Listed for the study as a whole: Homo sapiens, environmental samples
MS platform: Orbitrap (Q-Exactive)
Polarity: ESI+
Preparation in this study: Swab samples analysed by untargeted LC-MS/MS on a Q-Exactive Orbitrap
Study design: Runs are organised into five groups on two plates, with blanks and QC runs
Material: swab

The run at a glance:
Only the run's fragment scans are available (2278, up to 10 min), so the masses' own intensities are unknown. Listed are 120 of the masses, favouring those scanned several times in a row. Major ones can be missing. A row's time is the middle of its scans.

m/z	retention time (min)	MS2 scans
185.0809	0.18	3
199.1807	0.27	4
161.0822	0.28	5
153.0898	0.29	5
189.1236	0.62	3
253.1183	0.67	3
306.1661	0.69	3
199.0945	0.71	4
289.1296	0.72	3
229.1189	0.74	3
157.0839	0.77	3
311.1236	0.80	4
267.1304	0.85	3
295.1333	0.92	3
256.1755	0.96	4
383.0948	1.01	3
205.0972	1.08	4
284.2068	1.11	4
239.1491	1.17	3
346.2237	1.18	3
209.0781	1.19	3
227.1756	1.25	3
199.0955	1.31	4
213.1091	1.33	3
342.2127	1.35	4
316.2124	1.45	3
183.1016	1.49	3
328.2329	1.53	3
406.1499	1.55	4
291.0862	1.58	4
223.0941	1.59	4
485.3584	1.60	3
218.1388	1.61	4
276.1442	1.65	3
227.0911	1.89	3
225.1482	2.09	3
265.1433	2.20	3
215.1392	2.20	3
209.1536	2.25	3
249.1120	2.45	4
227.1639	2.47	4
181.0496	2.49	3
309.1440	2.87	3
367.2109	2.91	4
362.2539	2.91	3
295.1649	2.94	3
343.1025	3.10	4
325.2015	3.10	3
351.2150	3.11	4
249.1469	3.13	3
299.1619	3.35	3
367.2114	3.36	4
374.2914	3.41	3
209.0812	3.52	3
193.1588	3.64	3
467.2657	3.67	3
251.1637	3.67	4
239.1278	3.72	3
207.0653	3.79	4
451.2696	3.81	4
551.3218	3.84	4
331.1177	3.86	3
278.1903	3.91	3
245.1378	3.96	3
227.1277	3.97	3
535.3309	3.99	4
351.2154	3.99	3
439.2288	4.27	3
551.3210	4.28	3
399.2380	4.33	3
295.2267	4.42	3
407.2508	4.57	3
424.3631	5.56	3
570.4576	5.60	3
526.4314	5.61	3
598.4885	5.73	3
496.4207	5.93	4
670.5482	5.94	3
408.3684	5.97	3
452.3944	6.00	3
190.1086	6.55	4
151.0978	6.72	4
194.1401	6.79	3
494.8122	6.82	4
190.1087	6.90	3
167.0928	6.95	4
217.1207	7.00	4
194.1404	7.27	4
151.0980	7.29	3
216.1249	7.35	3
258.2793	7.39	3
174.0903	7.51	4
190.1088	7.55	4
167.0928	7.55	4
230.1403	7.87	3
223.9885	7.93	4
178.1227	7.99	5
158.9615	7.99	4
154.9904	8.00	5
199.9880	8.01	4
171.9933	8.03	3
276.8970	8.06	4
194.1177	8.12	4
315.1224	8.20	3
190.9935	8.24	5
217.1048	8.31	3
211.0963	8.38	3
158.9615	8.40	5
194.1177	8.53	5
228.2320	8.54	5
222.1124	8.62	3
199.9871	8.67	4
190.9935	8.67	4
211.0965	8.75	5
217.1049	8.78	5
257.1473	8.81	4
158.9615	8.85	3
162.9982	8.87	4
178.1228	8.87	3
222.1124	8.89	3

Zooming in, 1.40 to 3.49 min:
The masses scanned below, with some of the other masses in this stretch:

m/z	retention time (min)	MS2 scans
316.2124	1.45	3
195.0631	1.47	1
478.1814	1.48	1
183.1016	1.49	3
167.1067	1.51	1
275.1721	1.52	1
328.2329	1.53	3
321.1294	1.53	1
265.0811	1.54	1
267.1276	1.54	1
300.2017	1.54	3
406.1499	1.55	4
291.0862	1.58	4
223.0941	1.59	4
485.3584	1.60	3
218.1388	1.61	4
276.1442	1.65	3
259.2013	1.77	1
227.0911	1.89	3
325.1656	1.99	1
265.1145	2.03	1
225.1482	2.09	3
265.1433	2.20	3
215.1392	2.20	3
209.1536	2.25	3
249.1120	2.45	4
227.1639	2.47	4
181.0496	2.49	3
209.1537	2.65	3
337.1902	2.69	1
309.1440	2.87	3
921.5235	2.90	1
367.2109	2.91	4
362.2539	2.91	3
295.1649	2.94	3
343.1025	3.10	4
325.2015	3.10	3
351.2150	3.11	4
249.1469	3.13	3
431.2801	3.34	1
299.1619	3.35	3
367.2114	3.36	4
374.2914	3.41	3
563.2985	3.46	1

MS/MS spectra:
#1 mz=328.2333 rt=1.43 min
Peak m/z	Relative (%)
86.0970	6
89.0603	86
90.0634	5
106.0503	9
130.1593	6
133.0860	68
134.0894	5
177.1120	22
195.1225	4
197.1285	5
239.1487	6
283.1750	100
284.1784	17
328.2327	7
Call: [M+NH4]+ of C14H30O7; best candidate, uncertain: CCOCCOCCOCCOCCOCCOCCO. (p = 0.61). Class: Organooxygen compounds.
Peaks:
  89.0603 C4H9O2+
  133.0860 C6H13O3+
  177.1120 C8H17O4+
  195.1225 C8H19O5+
  239.1487 C10H23O6+
  283.1750 C12H27O7+
  328.2327 C14H34NO7+ (precursor)
Candidates for C14H30O7 [M+NH4]+, with the chance of each:
  CCOCCOCCOCCOCCOCCOCCO: 0.61
  something else: 0.39

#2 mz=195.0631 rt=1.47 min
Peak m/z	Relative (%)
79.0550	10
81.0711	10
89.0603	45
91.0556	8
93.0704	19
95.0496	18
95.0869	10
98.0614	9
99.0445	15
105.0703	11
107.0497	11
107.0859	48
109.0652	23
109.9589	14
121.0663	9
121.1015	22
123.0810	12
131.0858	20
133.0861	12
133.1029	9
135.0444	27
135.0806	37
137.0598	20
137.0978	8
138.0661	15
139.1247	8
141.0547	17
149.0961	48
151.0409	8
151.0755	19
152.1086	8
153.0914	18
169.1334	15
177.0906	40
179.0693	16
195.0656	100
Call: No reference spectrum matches. No formula scored well. By mass alone: 138.0661 C6H8N3O+, 109.0652 C7H9O+, 99.0445 C5H7O2+, 95.0496 C6H7O+, 93.0704 C7H9+, 89.0603 C4H9O2+, 79.0550 C6H7+. Often a marker: 89.0603 (polyethylene glycol unit); isomers are possible.

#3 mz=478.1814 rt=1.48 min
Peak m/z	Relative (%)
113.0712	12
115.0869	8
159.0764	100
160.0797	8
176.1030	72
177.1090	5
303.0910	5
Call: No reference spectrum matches. No formula scored well. By mass alone: 159.0764 C6H11N2O3+, 115.0869 C5H11N2O+, 113.0712 C5H9N2O+.

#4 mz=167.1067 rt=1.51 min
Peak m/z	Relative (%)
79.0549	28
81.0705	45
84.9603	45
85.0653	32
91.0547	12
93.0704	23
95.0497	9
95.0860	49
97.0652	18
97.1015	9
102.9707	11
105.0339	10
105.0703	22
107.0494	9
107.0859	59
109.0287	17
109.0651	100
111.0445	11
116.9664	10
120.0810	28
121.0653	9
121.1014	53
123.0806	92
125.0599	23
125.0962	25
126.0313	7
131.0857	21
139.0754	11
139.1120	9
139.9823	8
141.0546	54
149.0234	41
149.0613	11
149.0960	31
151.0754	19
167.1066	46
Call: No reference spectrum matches. Candidate ion formulas, none certain: C10H15O2+ 0.86. If C10H15O2+: fragment formulas: 151.0754 C9H11O2+, 149.0960 C10H13O+, 139.1120 C9H15O+, 139.0754 C8H11O2+, 131.0857 C10H11+, 125.0599 C7H9O2+, 121.1014 C9H13+, 121.0653 C8H9O+, 111.0445 C6H7O2+, 109.0651 C7H9O+, 109.0287 C6H5O2+, 107.0859 C8H11+, 107.0494 C7H7O+, 105.0703 C8H9+, 105.0339 C7H5O+, 97.1015 C7H13+, 97.0652 C6H9O+, 95.0860 C7H11+, 95.0497 C6H7O+, 93.0704 C7H9+, 91.0547 C7H7+, 85.0653 C5H9O+, 81.0705 C6H9+, 79.0549 C6H7+. Losses from the precursor: H2O to 149.0960, C3H6 to 125.0599, CH2O2 to 121.1014, C2H4O2 to 107.0859.

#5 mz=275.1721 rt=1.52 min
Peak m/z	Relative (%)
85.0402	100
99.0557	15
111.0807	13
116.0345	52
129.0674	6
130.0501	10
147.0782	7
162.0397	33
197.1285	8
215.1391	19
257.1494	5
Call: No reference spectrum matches. No formula scored well. By mass alone: 130.0501 C5H8NO3+, 116.0345 C4H6NO3+, 111.0807 C7H11O+, 99.0557 C4H7N2O+, 85.0402 C3H5N2O+.

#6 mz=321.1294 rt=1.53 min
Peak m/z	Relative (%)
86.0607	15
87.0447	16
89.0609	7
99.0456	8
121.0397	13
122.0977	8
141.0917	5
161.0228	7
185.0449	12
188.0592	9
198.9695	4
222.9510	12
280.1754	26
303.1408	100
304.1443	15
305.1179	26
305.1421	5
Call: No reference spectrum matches. No formula scored well. By mass alone: 141.0917 C8H13O2+, 87.0447 C4H7O2+, 86.0607 C4H8NO+.

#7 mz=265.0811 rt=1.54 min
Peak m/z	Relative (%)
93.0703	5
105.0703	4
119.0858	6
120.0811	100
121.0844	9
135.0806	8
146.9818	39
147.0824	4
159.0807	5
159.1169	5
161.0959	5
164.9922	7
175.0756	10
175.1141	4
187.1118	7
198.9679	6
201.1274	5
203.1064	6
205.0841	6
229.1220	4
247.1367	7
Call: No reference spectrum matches. No formula scored well. By mass alone: 120.0811 C8H10N+. Often a marker: 120.0811 (phenylalanine immonium); isomers are possible.

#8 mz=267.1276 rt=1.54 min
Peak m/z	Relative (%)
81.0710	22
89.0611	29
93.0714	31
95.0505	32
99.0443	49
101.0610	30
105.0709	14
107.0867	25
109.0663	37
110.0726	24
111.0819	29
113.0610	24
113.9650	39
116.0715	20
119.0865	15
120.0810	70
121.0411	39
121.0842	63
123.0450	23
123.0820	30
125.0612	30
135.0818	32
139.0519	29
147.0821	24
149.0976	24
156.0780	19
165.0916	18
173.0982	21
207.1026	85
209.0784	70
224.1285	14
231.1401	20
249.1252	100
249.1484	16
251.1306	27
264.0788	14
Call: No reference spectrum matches. No formula scored well. By mass alone: 120.0810 C8H10N+, 119.0865 C9H11+. Often a marker: 120.0810 (phenylalanine immonium); isomers are possible.

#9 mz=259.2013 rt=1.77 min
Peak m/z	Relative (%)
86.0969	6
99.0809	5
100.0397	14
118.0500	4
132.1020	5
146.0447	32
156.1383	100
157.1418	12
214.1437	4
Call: Best ion formula, uncertain: C13H27N2O3+. (p = 0.54).
Peaks:
  86.0969 C5H12N+
  99.0809 C6H11O+
  100.0397 C4H6NO2+
  118.0500 C4H8NO3+
  132.1020 C6H14NO2+
  156.1383 C9H18NO+
  214.1437 C11H20NO3+
Candidates for C13H26N2O3 [M+H]+, with the chance of each:
  2-[3-(hexanoylamino)propyl-dimethylazaniumyl]acetate, CCCCCC(=O)NCCC[N+](C)(C)CC(=O)[O-]: 0.44
  something else: 0.56

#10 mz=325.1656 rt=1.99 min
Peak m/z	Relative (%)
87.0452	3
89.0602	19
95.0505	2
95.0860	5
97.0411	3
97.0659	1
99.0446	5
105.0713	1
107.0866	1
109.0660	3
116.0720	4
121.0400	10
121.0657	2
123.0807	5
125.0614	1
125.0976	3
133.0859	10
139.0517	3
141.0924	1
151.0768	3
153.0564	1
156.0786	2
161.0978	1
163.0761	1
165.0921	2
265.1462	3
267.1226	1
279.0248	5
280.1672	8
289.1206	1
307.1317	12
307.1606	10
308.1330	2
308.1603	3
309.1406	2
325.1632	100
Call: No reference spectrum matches. No formula scored well. By mass alone: 165.0921 C10H13O2+, 121.0657 C8H9O+, 99.0446 C5H7O2+, 95.0860 C7H11+, 89.0602 C4H9O2+. Often a marker: 89.0602 (polyethylene glycol unit); isomers are possible.

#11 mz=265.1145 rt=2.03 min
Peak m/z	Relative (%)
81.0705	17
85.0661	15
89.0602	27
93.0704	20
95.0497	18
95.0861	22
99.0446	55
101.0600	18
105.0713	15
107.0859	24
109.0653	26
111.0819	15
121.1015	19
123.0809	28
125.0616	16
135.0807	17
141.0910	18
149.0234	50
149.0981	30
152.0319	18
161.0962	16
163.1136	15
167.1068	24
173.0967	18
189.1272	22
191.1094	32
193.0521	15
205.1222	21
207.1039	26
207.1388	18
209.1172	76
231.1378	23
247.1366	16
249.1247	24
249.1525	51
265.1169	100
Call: Best ion formula, uncertain: C11H18N2NaO4+. This ion alone may not settle the call.

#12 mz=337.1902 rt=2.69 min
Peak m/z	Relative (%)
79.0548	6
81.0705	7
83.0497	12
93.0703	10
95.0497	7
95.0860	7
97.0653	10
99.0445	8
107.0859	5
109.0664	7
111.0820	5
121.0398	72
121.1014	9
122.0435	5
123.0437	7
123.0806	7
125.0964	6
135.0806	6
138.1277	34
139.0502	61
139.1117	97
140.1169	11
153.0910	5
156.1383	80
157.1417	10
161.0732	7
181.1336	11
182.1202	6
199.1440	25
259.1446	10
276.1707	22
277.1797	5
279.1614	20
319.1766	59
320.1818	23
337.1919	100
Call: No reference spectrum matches. Candidate ion formulas, none certain: C21H25N2O2+ 0.82. If right, neutral C21H24N2O2, [M+H]+. If C21H25N2O2+: assigned product ions: 259.1446 C15H19N2O2+, 199.1440 C10H19N2O2+, 181.1336 C10H17N2O+, 156.1383 C9H18NO+, 153.0910 C9H13O2+, 139.1117 C9H15O+, 139.0502 C6H7N2O2+, 138.1277 C9H16N+, 135.0806 C9H11O+, 121.1014 C9H13+, 121.0398 C6H5N2O+, 107.0859 C8H11+, 99.0445 C5H7O2+, 97.0653 C6H9O+, 95.0860 C7H11+, 95.0497 C6H7O+, 93.0703 C7H9+, 83.0497 C5H7O+, 81.0705 C6H9+, 79.0548 C6H7+. Losses from the precursor: C6H6 to 259.1446.

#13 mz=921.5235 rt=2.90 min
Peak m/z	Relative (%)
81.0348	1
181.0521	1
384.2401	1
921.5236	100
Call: Best ion formula, uncertain: C40H82NaO21+. This ion alone may not settle the call.

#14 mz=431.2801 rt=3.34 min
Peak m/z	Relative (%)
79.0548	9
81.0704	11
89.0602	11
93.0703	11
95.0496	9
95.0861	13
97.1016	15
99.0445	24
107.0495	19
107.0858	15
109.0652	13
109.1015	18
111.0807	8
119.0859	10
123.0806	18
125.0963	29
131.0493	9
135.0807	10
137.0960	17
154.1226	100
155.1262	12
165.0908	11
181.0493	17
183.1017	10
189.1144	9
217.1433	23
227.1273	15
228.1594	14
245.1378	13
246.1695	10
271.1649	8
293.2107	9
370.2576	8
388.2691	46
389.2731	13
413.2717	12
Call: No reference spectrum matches. No formula scored well. Losses from the precursor: H2O to 413.2717. By mass alone: 135.0807 C9H11O+, 119.0859 C9H11+, 111.0807 C7H11O+, 109.1015 C8H13+, 109.0652 C7H9O+, 107.0858 C8H11+, 107.0495 C7H7O+, 99.0445 C5H7O2+, 97.1016 C7H13+, 95.0861 C7H11+, 95.0496 C6H7O+, 93.0703 C7H9+, 89.0602 C4H9O2+, 81.0704 C6H9+, 79.0548 C6H7+.

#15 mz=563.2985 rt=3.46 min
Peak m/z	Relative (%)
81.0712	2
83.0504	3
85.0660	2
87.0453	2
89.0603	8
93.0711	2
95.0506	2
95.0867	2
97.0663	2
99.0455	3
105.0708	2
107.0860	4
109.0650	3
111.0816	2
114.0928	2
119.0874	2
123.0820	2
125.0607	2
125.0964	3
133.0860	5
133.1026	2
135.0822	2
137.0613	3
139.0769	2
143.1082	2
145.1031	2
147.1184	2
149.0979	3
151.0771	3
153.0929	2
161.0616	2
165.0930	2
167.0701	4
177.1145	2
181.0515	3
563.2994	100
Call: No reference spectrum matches. No formula scored well. By mass alone: 125.0607 C7H9O2+, 109.0650 C7H9O+, 107.0860 C8H11+, 105.0708 C8H9+, 89.0603 C4H9O2+. Often a marker: 89.0603 (polyethylene glycol unit); isomers are possible.

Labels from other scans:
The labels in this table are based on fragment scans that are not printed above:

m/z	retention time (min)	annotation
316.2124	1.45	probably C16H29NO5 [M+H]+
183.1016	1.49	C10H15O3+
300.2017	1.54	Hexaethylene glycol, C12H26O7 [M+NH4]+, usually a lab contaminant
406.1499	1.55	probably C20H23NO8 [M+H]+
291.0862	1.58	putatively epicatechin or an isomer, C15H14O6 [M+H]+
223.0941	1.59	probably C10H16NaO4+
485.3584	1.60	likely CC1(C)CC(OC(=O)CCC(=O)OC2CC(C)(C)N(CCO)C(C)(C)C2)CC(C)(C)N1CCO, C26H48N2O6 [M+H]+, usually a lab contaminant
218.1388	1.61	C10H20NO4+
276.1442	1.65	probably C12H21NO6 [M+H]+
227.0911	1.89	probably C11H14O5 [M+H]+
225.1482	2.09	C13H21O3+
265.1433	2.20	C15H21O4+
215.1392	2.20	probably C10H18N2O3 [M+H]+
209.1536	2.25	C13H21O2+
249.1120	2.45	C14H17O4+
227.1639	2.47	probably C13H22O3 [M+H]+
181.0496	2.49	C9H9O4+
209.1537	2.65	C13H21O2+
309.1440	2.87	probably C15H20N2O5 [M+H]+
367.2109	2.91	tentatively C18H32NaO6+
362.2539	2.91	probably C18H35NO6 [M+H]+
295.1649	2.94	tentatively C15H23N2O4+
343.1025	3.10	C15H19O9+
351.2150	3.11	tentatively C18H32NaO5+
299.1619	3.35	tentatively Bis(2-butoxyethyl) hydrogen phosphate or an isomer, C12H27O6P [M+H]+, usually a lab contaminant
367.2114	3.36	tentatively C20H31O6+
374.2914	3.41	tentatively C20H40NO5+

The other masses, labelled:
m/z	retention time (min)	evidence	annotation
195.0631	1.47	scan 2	unknown
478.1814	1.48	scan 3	unknown
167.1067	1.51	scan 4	unknown
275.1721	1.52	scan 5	unknown
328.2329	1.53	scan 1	tentatively CCOCCOCCOCCOCCOCCOCCO, C14H30O7 [M+NH4]+, usually a lab contaminant
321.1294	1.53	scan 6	unknown
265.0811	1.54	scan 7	unknown
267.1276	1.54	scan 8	unknown
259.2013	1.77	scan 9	tentatively C13H27N2O3+
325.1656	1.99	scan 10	unknown
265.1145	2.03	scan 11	tentatively C11H18N2NaO4+
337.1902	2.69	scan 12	unknown
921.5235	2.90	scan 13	tentatively C40H82NaO21+
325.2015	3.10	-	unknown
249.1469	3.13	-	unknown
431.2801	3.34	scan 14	unknown
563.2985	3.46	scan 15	unknown